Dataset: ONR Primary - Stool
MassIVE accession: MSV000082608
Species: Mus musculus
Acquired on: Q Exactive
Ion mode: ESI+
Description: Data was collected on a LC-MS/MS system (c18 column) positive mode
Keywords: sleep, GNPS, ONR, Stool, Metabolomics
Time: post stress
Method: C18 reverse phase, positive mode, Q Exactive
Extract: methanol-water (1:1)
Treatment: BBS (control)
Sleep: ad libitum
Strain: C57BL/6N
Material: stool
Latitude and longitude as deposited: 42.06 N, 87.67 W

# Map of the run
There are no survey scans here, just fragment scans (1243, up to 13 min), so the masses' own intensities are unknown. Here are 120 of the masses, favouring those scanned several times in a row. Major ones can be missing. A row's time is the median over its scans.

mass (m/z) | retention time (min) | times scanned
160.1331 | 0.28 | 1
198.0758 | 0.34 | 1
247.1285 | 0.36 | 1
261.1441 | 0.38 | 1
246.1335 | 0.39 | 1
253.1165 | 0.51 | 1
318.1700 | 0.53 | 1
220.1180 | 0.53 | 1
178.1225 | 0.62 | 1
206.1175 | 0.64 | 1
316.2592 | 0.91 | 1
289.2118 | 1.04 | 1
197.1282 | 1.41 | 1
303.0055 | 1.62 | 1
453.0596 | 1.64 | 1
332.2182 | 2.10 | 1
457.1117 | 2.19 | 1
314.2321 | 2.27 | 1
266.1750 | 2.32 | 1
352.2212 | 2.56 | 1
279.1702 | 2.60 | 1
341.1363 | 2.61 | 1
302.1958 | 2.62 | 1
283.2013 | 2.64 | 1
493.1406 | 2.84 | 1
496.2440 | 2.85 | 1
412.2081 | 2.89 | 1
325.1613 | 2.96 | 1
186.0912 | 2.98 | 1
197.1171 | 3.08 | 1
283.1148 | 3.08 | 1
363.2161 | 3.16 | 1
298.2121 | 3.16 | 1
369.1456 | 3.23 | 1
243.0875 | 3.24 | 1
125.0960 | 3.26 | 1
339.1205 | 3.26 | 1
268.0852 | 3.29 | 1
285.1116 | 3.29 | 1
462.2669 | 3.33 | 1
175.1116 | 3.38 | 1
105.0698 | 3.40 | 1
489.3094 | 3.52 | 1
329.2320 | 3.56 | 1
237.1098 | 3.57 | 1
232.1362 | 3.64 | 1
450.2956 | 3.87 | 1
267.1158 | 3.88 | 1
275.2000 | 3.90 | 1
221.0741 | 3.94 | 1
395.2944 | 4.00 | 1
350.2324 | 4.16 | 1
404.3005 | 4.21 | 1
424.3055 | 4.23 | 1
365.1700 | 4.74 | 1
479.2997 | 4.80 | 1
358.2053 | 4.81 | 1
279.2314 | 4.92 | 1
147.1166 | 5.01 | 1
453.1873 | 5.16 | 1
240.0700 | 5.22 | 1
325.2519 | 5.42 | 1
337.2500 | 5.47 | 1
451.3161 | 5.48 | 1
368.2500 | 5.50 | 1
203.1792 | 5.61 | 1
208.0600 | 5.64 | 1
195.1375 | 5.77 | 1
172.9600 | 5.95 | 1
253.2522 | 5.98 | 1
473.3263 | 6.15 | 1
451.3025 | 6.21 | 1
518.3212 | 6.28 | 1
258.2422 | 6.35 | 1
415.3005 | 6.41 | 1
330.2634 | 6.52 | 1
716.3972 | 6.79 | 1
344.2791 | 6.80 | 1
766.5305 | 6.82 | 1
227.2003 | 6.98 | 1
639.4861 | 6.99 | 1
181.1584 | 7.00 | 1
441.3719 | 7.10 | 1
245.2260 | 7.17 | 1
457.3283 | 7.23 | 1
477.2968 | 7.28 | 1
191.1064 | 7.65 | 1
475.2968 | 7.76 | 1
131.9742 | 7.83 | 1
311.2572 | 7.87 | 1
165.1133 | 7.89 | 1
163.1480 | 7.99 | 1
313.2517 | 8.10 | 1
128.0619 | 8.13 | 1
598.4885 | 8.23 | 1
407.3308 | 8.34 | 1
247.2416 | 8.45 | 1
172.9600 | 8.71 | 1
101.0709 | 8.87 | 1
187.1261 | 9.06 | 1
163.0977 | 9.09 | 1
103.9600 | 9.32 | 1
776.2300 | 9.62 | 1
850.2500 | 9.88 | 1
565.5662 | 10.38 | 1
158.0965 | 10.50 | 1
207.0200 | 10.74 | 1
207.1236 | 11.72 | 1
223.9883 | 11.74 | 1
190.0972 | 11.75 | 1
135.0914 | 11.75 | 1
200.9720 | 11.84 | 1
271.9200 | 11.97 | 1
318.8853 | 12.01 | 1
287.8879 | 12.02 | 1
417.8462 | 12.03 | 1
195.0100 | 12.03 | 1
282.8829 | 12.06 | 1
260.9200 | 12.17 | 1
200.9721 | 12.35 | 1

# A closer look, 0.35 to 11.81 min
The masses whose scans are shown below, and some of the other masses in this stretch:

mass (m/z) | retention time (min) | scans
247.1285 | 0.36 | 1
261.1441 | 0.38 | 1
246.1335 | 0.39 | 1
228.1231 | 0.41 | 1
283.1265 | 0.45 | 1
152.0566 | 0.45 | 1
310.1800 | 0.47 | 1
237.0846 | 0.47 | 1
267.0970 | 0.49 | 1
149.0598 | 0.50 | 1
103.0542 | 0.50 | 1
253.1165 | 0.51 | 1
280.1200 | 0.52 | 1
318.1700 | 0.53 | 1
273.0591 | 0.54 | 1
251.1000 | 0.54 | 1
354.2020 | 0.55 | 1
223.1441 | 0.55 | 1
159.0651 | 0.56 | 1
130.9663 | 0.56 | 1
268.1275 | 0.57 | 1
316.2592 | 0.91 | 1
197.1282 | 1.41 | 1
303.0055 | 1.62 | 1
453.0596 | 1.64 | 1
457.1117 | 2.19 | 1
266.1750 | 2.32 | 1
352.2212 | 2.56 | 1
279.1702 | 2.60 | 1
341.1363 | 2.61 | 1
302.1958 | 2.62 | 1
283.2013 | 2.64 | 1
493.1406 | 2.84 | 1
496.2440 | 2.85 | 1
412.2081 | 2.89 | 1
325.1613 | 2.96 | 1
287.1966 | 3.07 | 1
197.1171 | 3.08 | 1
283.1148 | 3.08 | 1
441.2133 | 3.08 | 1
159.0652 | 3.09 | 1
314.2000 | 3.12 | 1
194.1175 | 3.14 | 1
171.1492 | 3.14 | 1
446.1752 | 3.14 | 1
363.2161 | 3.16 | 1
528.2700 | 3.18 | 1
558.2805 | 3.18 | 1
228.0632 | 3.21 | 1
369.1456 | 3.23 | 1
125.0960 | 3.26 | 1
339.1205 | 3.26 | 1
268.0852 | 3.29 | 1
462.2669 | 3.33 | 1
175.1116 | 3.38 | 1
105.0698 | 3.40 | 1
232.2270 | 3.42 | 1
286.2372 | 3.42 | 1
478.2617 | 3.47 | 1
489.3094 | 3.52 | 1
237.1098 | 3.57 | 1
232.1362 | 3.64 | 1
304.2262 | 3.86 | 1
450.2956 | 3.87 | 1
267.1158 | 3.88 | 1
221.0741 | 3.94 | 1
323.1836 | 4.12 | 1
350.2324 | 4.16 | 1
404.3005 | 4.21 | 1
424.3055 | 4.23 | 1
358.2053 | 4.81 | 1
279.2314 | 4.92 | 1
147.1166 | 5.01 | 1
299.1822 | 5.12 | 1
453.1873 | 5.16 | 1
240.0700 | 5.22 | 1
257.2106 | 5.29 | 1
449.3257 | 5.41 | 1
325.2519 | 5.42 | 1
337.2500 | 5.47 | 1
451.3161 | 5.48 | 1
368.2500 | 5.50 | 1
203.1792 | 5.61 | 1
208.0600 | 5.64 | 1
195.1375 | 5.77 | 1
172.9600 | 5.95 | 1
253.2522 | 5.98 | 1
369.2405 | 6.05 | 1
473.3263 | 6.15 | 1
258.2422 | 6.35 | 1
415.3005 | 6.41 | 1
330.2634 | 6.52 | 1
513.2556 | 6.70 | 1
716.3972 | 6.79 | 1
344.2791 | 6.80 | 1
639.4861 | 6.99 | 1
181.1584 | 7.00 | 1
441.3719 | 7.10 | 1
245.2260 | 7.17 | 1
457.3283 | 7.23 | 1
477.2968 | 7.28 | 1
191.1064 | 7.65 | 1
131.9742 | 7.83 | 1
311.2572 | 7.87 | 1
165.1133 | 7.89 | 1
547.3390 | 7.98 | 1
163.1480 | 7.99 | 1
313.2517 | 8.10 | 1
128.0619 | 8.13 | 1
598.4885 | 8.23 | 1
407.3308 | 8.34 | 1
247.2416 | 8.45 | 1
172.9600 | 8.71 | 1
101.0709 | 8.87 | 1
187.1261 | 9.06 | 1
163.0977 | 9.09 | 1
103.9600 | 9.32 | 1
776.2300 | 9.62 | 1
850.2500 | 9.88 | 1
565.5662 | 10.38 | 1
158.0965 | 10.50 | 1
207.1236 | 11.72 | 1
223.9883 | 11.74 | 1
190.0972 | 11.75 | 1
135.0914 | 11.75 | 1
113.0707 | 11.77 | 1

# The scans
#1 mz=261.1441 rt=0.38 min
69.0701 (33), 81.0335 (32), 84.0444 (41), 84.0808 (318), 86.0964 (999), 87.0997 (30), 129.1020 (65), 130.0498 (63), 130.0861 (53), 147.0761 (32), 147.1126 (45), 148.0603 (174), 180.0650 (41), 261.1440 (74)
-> [M+H]+ of C11H20N2O5. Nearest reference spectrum Leu-Glu, CC(C)CC(N)C(=O)NC(CCC(=O)O)C(=O)O; the fit is partial, so an isomer is as likely.
Fragment ions:
  69.0701: C5H9+
  84.0444: C4H6NO+
  84.0808: C5H10N+
  86.0964: C5H12N+
  129.1020: C6H13N2O+
  130.0498: C5H8NO3+
  130.0861: C6H12NO2+
  147.0761: C5H11N2O3+
  147.1126: C6H15N2O2+
  148.0603: C5H10NO4+
  261.1440: precursor

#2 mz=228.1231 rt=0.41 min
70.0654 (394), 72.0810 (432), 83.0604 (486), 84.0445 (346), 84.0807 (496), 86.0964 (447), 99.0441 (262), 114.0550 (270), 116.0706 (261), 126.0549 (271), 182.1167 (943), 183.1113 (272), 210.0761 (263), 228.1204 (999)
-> Precursor loses CH2O2 to 182.1167. Fragments with one fitting formula: 126.0549 C6H8NO2+, 116.0706 C5H10NO2+, 114.0550 C5H8NO2+, 99.0441 C5H7O2+, 86.0964 C5H12N+, 84.0807 C5H10N+, 84.0445 C4H6NO+, 83.0604 C4H7N2+, 72.0810 C4H10N+, 70.0654 C4H8N+. Commonly read as 86.0964 (leucine or isoleucine immonium), 84.0807 (lysine or pipecolate immonium), 84.0445 (glutamate or glutamine fragment), though other structures fit.

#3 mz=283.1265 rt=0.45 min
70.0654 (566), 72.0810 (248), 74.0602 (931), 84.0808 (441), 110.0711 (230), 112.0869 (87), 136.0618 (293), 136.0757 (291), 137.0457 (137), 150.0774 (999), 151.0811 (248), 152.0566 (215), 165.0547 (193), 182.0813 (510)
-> Comes out with scan 1, and together they fit one molecule, C11H20N2O5, as [M+H]+ there and [M+Na]+ here. So this ion is probably C11H20N2NaO5+.
Fragment ions:
  70.0654: C4H8N+
  72.0810: C4H10N+
  74.0602: C3H8NO+
  84.0808: C5H10N+
  136.0757: C8H10NO+
  165.0547: C9H9O3+
  182.0813: C9H12NO3+

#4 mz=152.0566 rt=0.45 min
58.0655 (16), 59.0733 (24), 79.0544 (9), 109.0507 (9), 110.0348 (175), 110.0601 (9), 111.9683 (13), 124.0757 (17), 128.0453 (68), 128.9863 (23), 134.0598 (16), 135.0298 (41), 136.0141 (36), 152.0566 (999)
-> Ion formula C5H6N5O+; adduct and structure open. (p = 0.98). Likely class: Imidazopyrimidines. A better scan would help confirm this.
Fragment ions:
  109.0507: C4H5N4+ (HNCO lost)
  110.0348: C4H4N3O+ (CH2N2 lost)
  135.0298: C5H3N4O+ (NH3 lost)
  152.0566: precursor

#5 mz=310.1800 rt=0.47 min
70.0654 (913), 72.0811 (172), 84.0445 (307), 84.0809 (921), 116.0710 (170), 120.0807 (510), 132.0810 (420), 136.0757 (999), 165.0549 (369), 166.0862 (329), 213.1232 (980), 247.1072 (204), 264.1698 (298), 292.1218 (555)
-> Fragments with one fitting formula: 136.0757 C8H10NO+, 132.0810 C9H10N+, 120.0807 C8H10N+, 116.0710 C5H10NO2+, 84.0809 C5H10N+, 84.0445 C4H6NO+, 72.0811 C4H10N+, 70.0654 C4H8N+. Commonly read as 136.0757 (tyrosine immonium), 120.0807 (phenylalanine immonium), 84.0809 (lysine or pipecolate immonium), though other structures fit.

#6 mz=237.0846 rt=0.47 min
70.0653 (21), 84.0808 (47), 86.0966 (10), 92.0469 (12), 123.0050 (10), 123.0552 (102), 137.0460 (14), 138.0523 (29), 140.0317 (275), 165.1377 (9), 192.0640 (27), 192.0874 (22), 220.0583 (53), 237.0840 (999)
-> Best ion formula, uncertain: C9H14N2NaO4+. (p = 0.74).
Fragment ions:
  70.0653: C4H8N+
  84.0808: C5H10N+
  92.0469: C4H7NNa+
  123.0552: C6H7N2O+
  138.0523: C5H9NNaO2+ (C4H5NO2 lost)
  140.0317: C4H7NNaO3+ (C5H7NO lost)
  220.0583: C9H11NNaO4+ (NH3 lost)
  237.0840: precursor

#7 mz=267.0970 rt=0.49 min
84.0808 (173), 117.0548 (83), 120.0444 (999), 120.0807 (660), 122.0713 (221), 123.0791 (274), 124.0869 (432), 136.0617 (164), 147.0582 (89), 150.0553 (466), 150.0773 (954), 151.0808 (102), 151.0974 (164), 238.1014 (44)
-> [M+H]+ of C12H14N2O5; probably Aminobenzoyl-glutamate, Nc1ccc(C(=O)NC(CCC(=O)O)C(=O)O)cc1 or a near isomer.

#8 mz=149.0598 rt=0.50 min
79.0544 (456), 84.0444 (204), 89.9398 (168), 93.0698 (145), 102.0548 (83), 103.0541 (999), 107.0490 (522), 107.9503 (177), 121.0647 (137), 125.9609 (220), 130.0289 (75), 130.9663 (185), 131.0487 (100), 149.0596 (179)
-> Likely formula C9H8O2 ([M+H]+, ion C9H9O2+). (p = 0.86).
Fragment ions:
  79.0544: C6H7+ (C3H2O2 lost)
  93.0698: C7H9+ (C2O2 lost)
  103.0541: C8H7+ (CH2O2 lost)
  107.0490: C7H7O+ (C2H2O lost)
  121.0647: C8H9O+ (CO lost)
  131.0487: C9H7O+ (H2O lost)
  149.0596: precursor

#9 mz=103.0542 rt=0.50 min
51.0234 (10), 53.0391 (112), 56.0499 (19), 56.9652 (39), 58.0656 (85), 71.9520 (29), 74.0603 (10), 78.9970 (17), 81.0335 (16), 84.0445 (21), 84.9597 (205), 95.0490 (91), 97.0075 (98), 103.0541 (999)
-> Best ion formula, uncertain: C8H7+. The call may need more than this one scan.

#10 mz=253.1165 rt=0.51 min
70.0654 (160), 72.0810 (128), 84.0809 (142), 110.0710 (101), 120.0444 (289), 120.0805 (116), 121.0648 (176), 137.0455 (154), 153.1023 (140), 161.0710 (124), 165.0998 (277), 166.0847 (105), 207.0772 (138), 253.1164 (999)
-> Best ion formula, uncertain: C10H18N2NaO4+. This ion alone may not settle the call. (p = 0.73).
Fragment ions:
  70.0654: C4H8N+
  72.0810: C4H10N+
  84.0809: C5H10N+
  120.0444: C7H6NO+
  120.0805: C8H10N+
  121.0648: C8H9O+
  153.1023: C8H13N2O+
  161.0710: C9H9N2O+
  165.0998: C7H14N2NaO+ (C3H4O3 lost)
  166.0847: C7H13NNaO2+ (C3H5NO2 lost)
  253.1164: precursor

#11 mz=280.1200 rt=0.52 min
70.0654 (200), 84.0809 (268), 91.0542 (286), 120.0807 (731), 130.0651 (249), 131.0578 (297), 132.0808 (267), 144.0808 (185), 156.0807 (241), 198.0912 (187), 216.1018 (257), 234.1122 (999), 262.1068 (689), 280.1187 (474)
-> Likely metal adduct ion. (p = 0.55)

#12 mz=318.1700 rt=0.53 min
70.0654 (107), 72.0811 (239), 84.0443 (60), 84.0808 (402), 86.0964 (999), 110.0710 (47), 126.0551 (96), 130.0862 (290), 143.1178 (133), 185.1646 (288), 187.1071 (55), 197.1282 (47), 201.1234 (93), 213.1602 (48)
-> Fragments with one fitting formula: 143.1178 C7H15N2O+, 130.0862 C6H12NO2+, 126.0551 C6H8NO2+, 86.0964 C5H12N+, 84.0808 C5H10N+, 84.0443 C4H6NO+, 72.0811 C4H10N+, 70.0654 C4H8N+. Commonly read as 86.0964 (leucine or isoleucine immonium), 84.0808 (lysine or pipecolate immonium), though other structures fit.

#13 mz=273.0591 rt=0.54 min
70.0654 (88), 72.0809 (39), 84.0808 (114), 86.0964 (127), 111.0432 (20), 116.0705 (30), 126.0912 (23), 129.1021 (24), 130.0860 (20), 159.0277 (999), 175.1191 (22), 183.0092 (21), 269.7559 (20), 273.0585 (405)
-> Likely formula C10H10N4O4 ([M+Na]+, ion C10H10N4NaO4+). (p = 0.79).
Structure candidates for C10H10N4O4 [M+Na]+, most likely first:
  O=c1[nH]cnc2c1ncn2C1OC(CO)C2OC21 (9%)
  O=c1[nH]cnc2c1ncn2C1OC(CO)=CC1O (3%)
  not listed (88%)
Fragment ions:
  70.0654: C4H8N+
  159.0277: C5H4N4NaO+
  273.0585: precursor

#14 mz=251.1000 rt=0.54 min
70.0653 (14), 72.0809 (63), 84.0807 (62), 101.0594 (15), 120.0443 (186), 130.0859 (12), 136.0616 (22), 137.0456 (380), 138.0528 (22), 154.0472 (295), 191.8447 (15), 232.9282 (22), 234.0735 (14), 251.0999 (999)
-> Best ion formula, uncertain: C10H16N2NaO4+. (p = 0.79). Likely class: Carboxylic acids and derivatives. A better scan would help confirm this.
Fragment ions:
  72.0809: C4H10N+
  84.0807: C5H10N+
  120.0443: C7H6NO+
  138.0528: C5H9NNaO2+
  154.0472: C5H9NNaO3+ (C5H7NO lost)
  251.0999: precursor

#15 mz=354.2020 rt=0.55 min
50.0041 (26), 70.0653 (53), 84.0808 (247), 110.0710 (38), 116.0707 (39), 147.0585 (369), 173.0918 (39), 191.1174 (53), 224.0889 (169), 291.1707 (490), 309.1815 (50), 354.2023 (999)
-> Best ion formula, uncertain: C17H28N3O5+. This ion alone may not settle the call. (p = 0.63).
Fragment ions:
  70.0653: C4H8N+
  84.0808: C5H10N+
  110.0710: C5H8N3+
  116.0707: C5H10NO2+
  173.0918: C7H13N2O3+
  191.1174: C11H15N2O+
  291.1707: C16H23N2O3+ (CH5NO2 lost)
  309.1815: C16H25N2O4+ (CH3NO lost)
  354.2023: precursor

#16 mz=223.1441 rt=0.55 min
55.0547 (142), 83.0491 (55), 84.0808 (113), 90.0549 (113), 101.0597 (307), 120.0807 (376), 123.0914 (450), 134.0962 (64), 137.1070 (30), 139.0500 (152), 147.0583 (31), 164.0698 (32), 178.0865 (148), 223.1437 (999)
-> Best ion formula, uncertain: C12H19N2O2+. (p = 0.70).
Fragment ions:
  55.0547: C4H7+
  83.0491: C5H7O+
  84.0808: C5H10N+
  90.0549: C3H8NO2+
  101.0597: C5H9O2+
  120.0807: C8H10N+
  123.0914: C7H11N2+
  134.0962: C9H12N+ (C3H7NO2 lost)
  137.1070: C8H13N2+ (C4H6O2 lost)
  139.0500: C6H7N2O2+ (C6H12 lost)
  164.0698: C9H10NO2+ (C3H9N lost)
  178.0865: C10H12NO2+ (C2H7N lost)
  223.1437: precursor

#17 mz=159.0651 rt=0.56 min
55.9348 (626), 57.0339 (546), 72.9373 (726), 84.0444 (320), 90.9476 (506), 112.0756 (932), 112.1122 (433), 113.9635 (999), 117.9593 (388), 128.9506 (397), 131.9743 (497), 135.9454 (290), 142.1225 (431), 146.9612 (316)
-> Fragments with one fitting formula: 84.0444 C4H6NO+, 57.0339 C3H5O+. Commonly read as 84.0444 (glutamate or glutamine fragment), though other structures fit.

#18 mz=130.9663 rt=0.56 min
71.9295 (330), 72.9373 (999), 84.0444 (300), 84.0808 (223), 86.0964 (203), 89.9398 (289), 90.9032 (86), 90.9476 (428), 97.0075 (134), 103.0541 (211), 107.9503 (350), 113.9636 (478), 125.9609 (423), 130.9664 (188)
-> Likely inorganic or metal-containing ion. (p = 0.80)

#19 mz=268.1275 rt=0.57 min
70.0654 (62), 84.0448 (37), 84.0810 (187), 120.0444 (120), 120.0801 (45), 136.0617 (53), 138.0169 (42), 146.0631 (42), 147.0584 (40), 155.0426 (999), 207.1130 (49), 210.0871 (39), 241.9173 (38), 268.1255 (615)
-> Likely formula C10H19N3O4 ([M+Na]+, ion C10H19N3NaO4+). (p = 0.84). Likely class: Carboxylic acids and derivatives.
Structure candidates for C10H19N3O4 [M+Na]+, most likely first:
  Ile-Asn, CCC(C)C(N)C(=O)NC(CC(N)=O)C(=O)O (9%)
  leucylasparagine, CC(C)CC(N)C(=O)NC(CC(N)=O)C(=O)O (5%)
  not listed (86%)
Fragment ions:
  70.0654: C4H8N+
  84.0810: C5H10N+
  120.0444: C7H6NO+
  120.0801: C8H10N+
  138.0169: C4H5NNaO3+
  155.0426: C4H8N2NaO3+
  268.1255: precursor

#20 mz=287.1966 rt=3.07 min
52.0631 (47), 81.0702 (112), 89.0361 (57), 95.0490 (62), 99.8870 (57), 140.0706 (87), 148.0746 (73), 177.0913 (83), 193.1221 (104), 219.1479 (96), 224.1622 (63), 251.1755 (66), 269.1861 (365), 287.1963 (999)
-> Best ion formula, uncertain: C14H27N2O4+. (p = 0.62).
Fragment ions:
  81.0702: C6H9+
  95.0490: C6H7O+
  140.0706: C7H10NO2+
  148.0746: C9H10NO+
  177.0913: C11H13O2+
  193.1221: C12H17O2+
  251.1755: C14H23N2O2+ (2 H2O lost)
  269.1861: C14H25N2O3+ (H2O lost)
  287.1963: precursor

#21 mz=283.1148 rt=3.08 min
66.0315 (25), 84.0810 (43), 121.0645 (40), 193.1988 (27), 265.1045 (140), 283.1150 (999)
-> Precursor loses H2O to 265.1045. Fragments with one fitting formula: 121.0645 C8H9O+, 84.0810 C5H10N+. Commonly read as 84.0810 (lysine or pipecolate immonium), though other structures fit.

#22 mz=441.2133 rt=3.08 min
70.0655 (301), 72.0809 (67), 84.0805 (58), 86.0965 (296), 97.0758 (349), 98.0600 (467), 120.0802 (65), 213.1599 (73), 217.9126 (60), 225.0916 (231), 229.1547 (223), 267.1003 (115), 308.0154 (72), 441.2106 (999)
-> Likely formula C23H28N4O5 ([M+H]+, ion C23H29N4O5+). A better scan would help confirm this. (p = 0.71).
Fragment ions:
  70.0655: C4H8N+
  72.0809: C4H10N+
  84.0805: C5H10N+
  86.0965: C5H12N+
  97.0758: C5H9N2+
  98.0600: C5H8NO+
  120.0802: C8H10N+
  213.1599: C11H21N2O2+
  225.0916: C15H13O2+
  229.1547: C11H21N2O3+
  267.1003: C15H13N3O2+•
  441.2106: precursor

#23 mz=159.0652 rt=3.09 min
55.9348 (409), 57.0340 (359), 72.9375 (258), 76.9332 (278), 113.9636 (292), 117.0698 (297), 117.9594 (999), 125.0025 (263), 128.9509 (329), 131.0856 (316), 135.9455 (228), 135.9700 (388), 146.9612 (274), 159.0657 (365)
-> Likely formula C7H10O4 ([M+H]+, ion C7H11O4+). Much of the strong signal is not assigned to this ion.

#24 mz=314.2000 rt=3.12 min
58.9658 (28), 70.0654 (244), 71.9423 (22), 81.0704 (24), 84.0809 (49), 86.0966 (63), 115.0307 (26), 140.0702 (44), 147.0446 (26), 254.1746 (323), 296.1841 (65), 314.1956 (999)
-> Fragments with one fitting formula: 86.0966 C5H12N+, 84.0809 C5H10N+, 81.0704 C6H9+, 70.0654 C4H8N+. Commonly read as 86.0966 (leucine or isoleucine immonium), 84.0809 (lysine or pipecolate immonium), 70.0654 (proline immonium), though other structures fit.

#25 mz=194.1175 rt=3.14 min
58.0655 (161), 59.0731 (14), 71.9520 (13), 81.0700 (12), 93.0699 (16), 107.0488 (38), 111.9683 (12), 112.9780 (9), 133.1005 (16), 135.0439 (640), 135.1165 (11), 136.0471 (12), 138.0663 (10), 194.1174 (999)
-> [M]+ of C11H16NO2; a weak lead is (4-carboxyphenyl)methyl-trimethylazanium, C[N+](C)(C)Cc1ccc(C(=O)O)cc1 or something close to it. (p = 0.52).
Structure candidates for C11H16NO2 [M]+, most likely first:
  (4-carboxyphenyl)methyl-trimethylazanium, C[N+](C)(C)Cc1ccc(C(=O)O)cc1 (50%)
  (3-carboxyphenyl)methyl-trimethylazanium, C[N+](C)(C)Cc1cccc(C(=O)O)c1 (6%)
  not listed (44%)
Fragment ions:
  58.0655: C3H8N+
  107.0488: C7H7O+ (C4H9NO lost)
  135.0439: C8H7O2+ (C3H9N lost)
  194.1174: precursor

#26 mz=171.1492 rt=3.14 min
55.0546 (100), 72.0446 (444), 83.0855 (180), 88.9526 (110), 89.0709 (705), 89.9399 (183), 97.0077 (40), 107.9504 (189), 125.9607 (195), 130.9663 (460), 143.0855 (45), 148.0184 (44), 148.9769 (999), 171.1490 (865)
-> Best ion formula, uncertain: C9H19N2O+.

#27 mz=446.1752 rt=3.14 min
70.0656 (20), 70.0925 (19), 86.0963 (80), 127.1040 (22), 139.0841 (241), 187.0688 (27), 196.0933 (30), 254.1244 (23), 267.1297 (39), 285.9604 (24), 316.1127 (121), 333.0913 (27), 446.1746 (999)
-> Fragments with one fitting formula: 86.0963 C5H12N+, 70.0656 C4H8N+. Commonly read as 86.0963 (leucine or isoleucine immonium), though other structures fit.

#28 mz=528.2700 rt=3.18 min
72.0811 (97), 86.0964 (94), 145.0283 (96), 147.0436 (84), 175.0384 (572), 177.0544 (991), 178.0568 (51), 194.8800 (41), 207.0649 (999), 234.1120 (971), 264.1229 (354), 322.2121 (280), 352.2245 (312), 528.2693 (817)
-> Likely formula C28H37N3O7 ([M+H]+, ion C28H38N3O7+). (p = 0.99).
Structure candidates for C28H37N3O7 [M+H]+, most likely first:
  COc1cc(C=CC(=O)NCCCCNCCCNC(=O)C=Cc2cc(OC)c(O)c(OC)c2)ccc1O (4%)
  COc1cc(C=CC(=O)NCCCN(CCCCN)C(=O)C=Cc2cc(OC)c(O)c(OC)c2)ccc1O (4%)
  COc1cc(C=CC(=O)NCCCNCCCCNC(=O)C=Cc2cc(OC)c(O)c(OC)c2)ccc1O (3%)
  not listed (89%)
Fragment ions:
  72.0811: C4H10N+
  86.0964: C5H12N+
  145.0283: C9H5O2+
  147.0436: C9H7O2+
  175.0384: C10H7O3+
  177.0544: C10H9O3+
  207.0649: C11H11O4+
  234.1120: C13H16NO3+
  264.1229: C14H18NO4+
  322.2121: C17H28N3O3+
  352.2245: C20H32O5+•
  528.2693: precursor

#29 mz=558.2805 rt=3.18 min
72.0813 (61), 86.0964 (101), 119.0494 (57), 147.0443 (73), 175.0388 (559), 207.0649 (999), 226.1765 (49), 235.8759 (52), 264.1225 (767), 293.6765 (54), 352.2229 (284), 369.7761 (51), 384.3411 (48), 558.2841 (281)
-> Tentatively N(1),N(8)-bis(sinapoyl)-spermidine, COc1cc(C=CC(=O)NCCCCNCCCNC(=O)C=Cc2cc(OC)c(O)c(OC)c2)cc(OC)c1O (C29H39N3O8, [M+H]+). (p = 0.53).
Structure candidates for C29H39N3O8 [M+H]+, most likely first:
  N(1),N(8)-bis(sinapoyl)-spermidine, COc1cc(C=CC(=O)NCCCCNCCCNC(=O)C=Cc2cc(OC)c(O)c(OC)c2)cc(OC)c1O (53%)
  COc1cc(C=CC(=O)NCCCCN(CCCN)C(=O)C=Cc2cc(OC)c(O)c(OC)c2)cc(OC)c1O (11%)
  COc1cc(C=CC(=O)NCCCN(CCCCN)C(=O)C=Cc2cc(OC)c(O)c(OC)c2)cc(OC)c1O (9%)
  not listed (27%)
Fragment ions:
  72.0813: C4H10N+
  86.0964: C5H12N+
  119.0494: C8H7O+
  147.0443: C9H7O2+
  175.0388: C10H7O3+
  207.0649: C11H11O4+
  264.1225: C14H18NO4+
  352.2229: C18H30N3O4+
  558.2841: precursor

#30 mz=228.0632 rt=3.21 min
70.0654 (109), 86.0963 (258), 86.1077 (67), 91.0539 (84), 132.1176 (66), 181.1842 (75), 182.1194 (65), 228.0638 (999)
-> Ion formula C11H11NNaO3+; adduct and structure open. This ion alone may not settle the call.

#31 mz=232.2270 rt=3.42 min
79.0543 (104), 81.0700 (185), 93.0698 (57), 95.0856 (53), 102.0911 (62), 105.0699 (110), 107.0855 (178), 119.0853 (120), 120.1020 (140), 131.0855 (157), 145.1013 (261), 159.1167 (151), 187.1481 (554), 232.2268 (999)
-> Best ion formula, uncertain: C13H30NO2+. A better scan would help confirm this.

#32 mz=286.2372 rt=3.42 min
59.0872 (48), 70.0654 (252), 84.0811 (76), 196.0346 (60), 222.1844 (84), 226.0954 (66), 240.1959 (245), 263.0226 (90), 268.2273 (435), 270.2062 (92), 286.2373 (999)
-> Likely formula C16H31NO3 ([M+H]+, ion C16H32NO3+). (p = 0.81).
Structure candidates for C16H31NO3 [M+H]+, most likely first:
  CC1NC(CCCCCCCCCC(=O)O)CCC1O (in silico) (13%)
  not listed (87%)
Fragment ions:
  70.0654: C4H8N+
  84.0811: C5H10N+
  222.1844: C14H24NO+
  240.1959: C14H26NO2+ (C2H6O lost)
  268.2273: C16H30NO2+ (H2O lost)
  270.2062: C15H28NO3+ (CH4 lost)
  286.2373: precursor

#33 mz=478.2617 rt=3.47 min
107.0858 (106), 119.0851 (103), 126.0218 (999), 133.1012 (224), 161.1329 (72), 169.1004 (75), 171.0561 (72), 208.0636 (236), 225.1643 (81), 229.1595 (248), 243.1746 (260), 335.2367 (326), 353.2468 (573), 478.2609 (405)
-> Ion formula C26H40NO5S+; adduct and structure open. (p = 0.99). Likely class: Steroids and steroid derivatives.
Fragment ions:
  107.0858: C8H11+
  119.0851: C9H11+
  126.0218: C2H8NO3S+
  133.1012: C10H13+
  161.1329: C12H17+
  169.1004: C13H13+
  208.0636: C7H14NO4S+
  225.1643: C17H21+
  229.1595: C16H21O+
  243.1746: C17H23O+
  335.2367: C24H31O+
  353.2468: C24H33O2+
  478.2609: precursor

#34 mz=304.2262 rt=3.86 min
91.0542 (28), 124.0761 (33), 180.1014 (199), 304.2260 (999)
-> Ion formula C19H30NO2+; adduct and structure open. (p = 0.97).
Fragment ions:
  91.0542: C7H7+
  124.0761: C7H10NO+
  180.1014: C10H14NO2+
  304.2260: precursor

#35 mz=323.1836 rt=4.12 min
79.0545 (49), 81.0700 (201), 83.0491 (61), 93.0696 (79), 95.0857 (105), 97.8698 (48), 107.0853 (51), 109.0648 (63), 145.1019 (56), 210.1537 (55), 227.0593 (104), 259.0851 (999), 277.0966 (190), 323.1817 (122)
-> Best ion formula, uncertain: C18H27O5+. A better scan would help confirm this. Much of the strong signal is not assigned to this ion.

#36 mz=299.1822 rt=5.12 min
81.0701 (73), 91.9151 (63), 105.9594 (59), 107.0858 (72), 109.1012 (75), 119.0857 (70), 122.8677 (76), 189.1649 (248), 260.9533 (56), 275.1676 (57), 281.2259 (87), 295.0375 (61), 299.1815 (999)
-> Fragments with one fitting formula: 119.0857 C9H11+, 109.1012 C8H13+, 107.0858 C8H11+, 81.0701 C6H9+.

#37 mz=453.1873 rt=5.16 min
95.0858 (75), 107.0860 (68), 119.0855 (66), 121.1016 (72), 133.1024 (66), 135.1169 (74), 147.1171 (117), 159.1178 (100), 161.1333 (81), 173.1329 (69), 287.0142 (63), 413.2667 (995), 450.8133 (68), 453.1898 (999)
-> Fragments with one fitting formula: 173.1329 C13H17+, 147.1171 C11H15+, 135.1169 C10H15+, 121.1016 C9H13+, 119.0855 C9H11+, 107.0860 C8H11+, 95.0858 C7H11+.

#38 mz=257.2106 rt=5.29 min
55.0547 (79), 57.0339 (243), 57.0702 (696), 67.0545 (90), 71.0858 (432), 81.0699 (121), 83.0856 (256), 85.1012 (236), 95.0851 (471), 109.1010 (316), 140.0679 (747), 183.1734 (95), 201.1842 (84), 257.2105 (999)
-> Probably MG 12:0, C15H30O4, as [M+H-H2O]+. (p = 0.70).
Fragment ions:
  55.0547: C4H7+
  57.0339: C3H5O+
  57.0702: C4H9+
  67.0545: C5H7+
  71.0858: C5H11+
  81.0699: C6H9+
  83.0856: C6H11+
  85.1012: C6H13+
  95.0851: C7H11+
  109.1010: C8H13+
  183.1734: C12H23O+ (C3H6O2 lost)
  201.1842: C12H25O2+ (C3H4O lost)
  257.2105: precursor

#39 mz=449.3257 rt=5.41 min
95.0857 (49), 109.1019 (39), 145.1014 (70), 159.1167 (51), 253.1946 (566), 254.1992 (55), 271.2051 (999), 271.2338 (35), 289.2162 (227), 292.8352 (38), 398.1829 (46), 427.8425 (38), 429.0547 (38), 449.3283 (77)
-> Best ion formula, uncertain: C27H45O5+. This ion alone may not settle the call. (p = 0.73).
Fragment ions:
  95.0857: C7H11+
  145.1014: C11H13+
  159.1167: C12H15+
  271.2051: C19H27O+
  289.2162: C19H29O2+
  449.3283: precursor

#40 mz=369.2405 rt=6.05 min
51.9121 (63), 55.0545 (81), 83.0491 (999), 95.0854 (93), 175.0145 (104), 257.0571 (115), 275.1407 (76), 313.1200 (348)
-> Best ion formula, uncertain: C24H33O3+. A better scan would help confirm this. (p = 0.74).
Structure candidates for C24H32O3 [M+H]+, most likely first:
  CCC12CCC3C(C4CC4C4=CC(=O)CCC43C)C1CCC21CCC(=O)O1 (7%)
  CC12CCC=CC1=CC(CO)C1C2CCC2(C)C1C1CC1C21CCC(=O)O1 (5%)
  CC12CCC(O)C=C1C1CC1C1C2CCC2(C)C1C1CC1C21CCC(=O)O1 (4%)
  not listed (84%)
Fragment ions:
  55.0545: C4H7+
  83.0491: C5H7O+
  95.0854: C7H11+

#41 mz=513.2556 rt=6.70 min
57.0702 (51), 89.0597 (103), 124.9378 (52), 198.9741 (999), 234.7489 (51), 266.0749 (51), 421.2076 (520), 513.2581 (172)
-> Fragments with one fitting formula: 89.0597 C4H9O2+, 57.0702 C4H9+. Ranked ion formulas (unconfirmed): C24H41N4O4S2+ 0.12.

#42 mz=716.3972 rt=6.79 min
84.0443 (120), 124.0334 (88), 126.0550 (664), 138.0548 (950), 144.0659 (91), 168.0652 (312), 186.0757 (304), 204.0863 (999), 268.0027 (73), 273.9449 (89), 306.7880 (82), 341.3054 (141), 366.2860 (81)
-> Ranked ion formulas (unconfirmed): C37H59NNaO11+ 0.52. If right, neutral C37H59NO11, [M+Na]+. Under C37H59NNaO11+: assigned product ions: 366.2860 C18H40NO6+, 341.3054 C21H41O3+, 204.0863 C8H14NO5+, 186.0757 C8H12NO4+, 168.0652 C8H10NO3+, 144.0659 C6H10NO3+, 138.0548 C7H8NO2+, 126.0550 C6H8NO2+, 84.0443 C4H6NO+.

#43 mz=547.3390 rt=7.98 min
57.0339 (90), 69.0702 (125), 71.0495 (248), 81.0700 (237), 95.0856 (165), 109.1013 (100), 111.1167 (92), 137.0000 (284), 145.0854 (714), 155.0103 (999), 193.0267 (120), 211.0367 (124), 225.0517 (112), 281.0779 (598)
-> Likely formula C28H51O8P ([M+H]+, ion C28H52O8P+). (p = 0.84).
Fragment ions:
  57.0339: C3H5O+
  69.0702: C5H9+
  71.0495: C4H7O+
  81.0700: C6H9+
  95.0856: C7H11+
  109.1013: C8H13+
  111.1167: C8H15+
  137.0000: C3H6O4P+
  145.0854: C7H13O3+
  155.0103: C3H8O5P+
  193.0267: C6H10O5P+
  211.0367: C6H12O6P+
  225.0517: C7H14O6P+
  281.0779: C10H18O7P+

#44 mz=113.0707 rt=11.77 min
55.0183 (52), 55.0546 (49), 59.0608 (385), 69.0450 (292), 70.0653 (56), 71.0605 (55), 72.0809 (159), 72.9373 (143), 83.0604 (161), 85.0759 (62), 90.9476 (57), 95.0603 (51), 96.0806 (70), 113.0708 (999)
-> Likely formula C5H8N2O ([M+H]+, ion C5H9N2O+). (p = 0.90).
Structure candidates for C5H8N2O [M+H]+, most likely first:
  OCCn1ccnc1 (18%)
  not listed (82%)
Fragment ions:
  55.0183: C3H3O+ (C2H6N2 lost)
  55.0546: C4H7+ (CH2N2O lost)
  59.0608: C2H7N2+ (C3H2O lost)
  69.0450: C3H5N2+ (C2H4O lost)
  70.0653: C4H8N+ (HNCO lost)
  71.0605: C3H7N2+ (C2H2O lost)
  83.0604: C4H7N2+ (CH2O lost)
  85.0759: C4H9N2+ (CO lost)
  95.0603: C5H7N2+ (H2O lost)
  113.0708: precursor

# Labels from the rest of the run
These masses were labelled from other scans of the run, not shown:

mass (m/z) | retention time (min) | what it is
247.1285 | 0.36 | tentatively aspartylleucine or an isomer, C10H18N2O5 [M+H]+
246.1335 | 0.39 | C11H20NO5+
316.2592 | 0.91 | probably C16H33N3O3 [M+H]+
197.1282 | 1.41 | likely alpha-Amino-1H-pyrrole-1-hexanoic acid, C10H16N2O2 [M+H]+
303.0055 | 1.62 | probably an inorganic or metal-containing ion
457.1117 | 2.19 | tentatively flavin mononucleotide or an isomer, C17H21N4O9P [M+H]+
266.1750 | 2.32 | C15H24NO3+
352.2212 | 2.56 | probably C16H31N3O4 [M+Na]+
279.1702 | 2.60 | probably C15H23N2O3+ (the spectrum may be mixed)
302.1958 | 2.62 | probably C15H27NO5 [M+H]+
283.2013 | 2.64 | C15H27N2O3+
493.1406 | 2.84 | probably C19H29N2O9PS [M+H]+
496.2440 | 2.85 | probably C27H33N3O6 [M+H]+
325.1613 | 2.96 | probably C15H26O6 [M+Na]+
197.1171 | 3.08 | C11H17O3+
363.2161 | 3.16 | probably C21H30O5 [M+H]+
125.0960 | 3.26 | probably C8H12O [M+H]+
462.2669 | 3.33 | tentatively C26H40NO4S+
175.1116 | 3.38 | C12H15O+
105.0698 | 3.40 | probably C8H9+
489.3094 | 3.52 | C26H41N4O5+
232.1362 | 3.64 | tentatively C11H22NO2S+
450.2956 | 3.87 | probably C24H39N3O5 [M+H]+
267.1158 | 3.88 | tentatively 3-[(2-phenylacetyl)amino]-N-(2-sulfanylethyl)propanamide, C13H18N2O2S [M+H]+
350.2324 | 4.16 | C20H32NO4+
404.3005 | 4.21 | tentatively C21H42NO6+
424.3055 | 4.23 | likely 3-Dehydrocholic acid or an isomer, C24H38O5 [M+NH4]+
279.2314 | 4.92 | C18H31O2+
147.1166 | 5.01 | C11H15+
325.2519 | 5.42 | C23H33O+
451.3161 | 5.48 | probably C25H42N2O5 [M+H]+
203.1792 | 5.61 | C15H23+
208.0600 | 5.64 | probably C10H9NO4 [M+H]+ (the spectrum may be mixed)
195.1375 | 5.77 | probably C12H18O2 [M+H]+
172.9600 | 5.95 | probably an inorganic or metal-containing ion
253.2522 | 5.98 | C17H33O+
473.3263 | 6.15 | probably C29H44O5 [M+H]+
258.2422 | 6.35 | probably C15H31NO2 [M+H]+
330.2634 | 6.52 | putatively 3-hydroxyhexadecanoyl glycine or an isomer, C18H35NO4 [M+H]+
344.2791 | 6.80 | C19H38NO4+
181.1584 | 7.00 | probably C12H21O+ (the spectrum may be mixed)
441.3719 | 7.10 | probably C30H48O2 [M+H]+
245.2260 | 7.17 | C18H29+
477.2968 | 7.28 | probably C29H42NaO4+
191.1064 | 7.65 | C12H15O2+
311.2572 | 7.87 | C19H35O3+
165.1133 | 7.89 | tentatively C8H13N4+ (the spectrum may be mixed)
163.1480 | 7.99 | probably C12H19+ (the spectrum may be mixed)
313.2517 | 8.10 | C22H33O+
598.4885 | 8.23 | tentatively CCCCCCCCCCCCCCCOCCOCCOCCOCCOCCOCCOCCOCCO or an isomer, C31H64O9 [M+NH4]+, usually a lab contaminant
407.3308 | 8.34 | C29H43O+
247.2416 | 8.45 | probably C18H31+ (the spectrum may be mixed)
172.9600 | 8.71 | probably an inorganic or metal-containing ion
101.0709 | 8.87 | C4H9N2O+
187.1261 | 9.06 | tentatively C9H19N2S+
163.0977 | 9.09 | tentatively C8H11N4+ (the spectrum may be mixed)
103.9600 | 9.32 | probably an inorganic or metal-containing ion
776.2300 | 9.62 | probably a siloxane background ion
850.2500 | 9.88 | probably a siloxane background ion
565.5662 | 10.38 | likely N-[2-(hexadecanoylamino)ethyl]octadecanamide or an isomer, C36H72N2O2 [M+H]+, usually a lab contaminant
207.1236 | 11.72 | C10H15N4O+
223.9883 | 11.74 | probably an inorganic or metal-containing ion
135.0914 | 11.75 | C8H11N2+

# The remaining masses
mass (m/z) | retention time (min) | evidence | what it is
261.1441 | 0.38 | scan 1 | tentatively Leu-Glu or an isomer, C11H20N2O5 [M+H]+
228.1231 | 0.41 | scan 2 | unassigned
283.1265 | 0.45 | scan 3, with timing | probably [M+Na]+ of the molecule that gives 261.1441 (tentatively Leu-Glu or an isomer)
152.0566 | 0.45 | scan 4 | probably C5H6N5O+
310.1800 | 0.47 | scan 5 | unassigned
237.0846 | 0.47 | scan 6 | tentatively C9H14N2NaO4+
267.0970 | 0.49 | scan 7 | likely Aminobenzoyl-glutamate or an isomer, C12H14N2O5 [M+H]+
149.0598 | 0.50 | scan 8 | probably C9H8O2 [M+H]+
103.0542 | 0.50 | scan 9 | tentatively C8H7+
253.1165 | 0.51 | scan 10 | tentatively C10H18N2NaO4+
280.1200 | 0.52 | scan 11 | probably a metal adduct ion
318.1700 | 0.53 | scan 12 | unassigned
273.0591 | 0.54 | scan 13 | probably C10H10N4O4 [M+Na]+
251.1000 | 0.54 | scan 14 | tentatively C10H16N2NaO4+
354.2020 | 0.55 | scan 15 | tentatively C17H28N3O5+
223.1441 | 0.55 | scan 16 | tentatively C12H19N2O2+
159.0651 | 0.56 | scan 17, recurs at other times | unassigned (perhaps background, or a peak's tail)
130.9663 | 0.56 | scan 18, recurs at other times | probably an inorganic or metal-containing ion (perhaps background, or a peak's tail)
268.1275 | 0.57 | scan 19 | probably C10H19N3O4 [M+Na]+
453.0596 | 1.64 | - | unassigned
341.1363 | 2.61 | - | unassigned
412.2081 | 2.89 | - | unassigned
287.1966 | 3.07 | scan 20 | tentatively C14H27N2O4+
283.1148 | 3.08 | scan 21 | unassigned
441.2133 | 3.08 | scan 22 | probably C23H28N4O5 [M+H]+
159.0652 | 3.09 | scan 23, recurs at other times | probably C7H10O4 [M+H]+ (the spectrum may be mixed) (perhaps background, or a peak's tail)
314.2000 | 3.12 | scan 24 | unassigned
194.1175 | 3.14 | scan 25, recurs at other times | tentatively (4-carboxyphenyl)methyl-trimethylazanium or an isomer, C11H16NO2 [M]+, usually a lab contaminant (perhaps background, or a peak's tail)
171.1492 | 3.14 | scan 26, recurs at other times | tentatively C9H19N2O+ (perhaps background, or a peak's tail)
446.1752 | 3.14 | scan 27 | unassigned
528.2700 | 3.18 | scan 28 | probably C28H37N3O7 [M+H]+
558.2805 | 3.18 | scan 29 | tentatively N(1),N(8)-bis(sinapoyl)-spermidine, C29H39N3O8 [M+H]+
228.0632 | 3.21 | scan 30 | probably C11H11NNaO3+
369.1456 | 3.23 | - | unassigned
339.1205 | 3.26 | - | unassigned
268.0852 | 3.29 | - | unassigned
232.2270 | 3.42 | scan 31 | tentatively C13H30NO2+
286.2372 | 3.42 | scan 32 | probably C16H31NO3 [M+H]+
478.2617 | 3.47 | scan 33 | C26H40NO5S+
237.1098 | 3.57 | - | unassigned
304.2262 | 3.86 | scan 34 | C19H30NO2+
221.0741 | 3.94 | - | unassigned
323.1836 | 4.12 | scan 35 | tentatively C18H27O5+ (the spectrum may be mixed)
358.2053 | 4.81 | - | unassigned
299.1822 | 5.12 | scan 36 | unassigned
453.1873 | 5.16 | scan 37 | unassigned
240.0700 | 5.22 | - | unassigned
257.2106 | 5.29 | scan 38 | likely MG 12:0, C15H30O4 [M+H-H2O]+
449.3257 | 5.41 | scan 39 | tentatively C27H45O5+
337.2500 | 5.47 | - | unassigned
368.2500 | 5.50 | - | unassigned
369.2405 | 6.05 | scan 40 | tentatively C24H33O3+
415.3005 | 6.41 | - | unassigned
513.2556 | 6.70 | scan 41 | unassigned
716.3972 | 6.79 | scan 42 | unassigned
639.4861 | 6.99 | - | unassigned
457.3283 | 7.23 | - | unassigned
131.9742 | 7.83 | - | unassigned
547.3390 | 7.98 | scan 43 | probably C28H51O8P [M+H]+
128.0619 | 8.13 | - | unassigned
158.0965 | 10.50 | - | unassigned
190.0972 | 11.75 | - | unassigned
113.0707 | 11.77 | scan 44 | probably C5H8N2O [M+H]+

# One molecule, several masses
- At 0.38 min, 2 masses probably come from one molecule, tentatively Leu-Glu or an isomer (C11H20N2O5): 261.1441 [M+H]+ and 283.1265 [M+Na]+.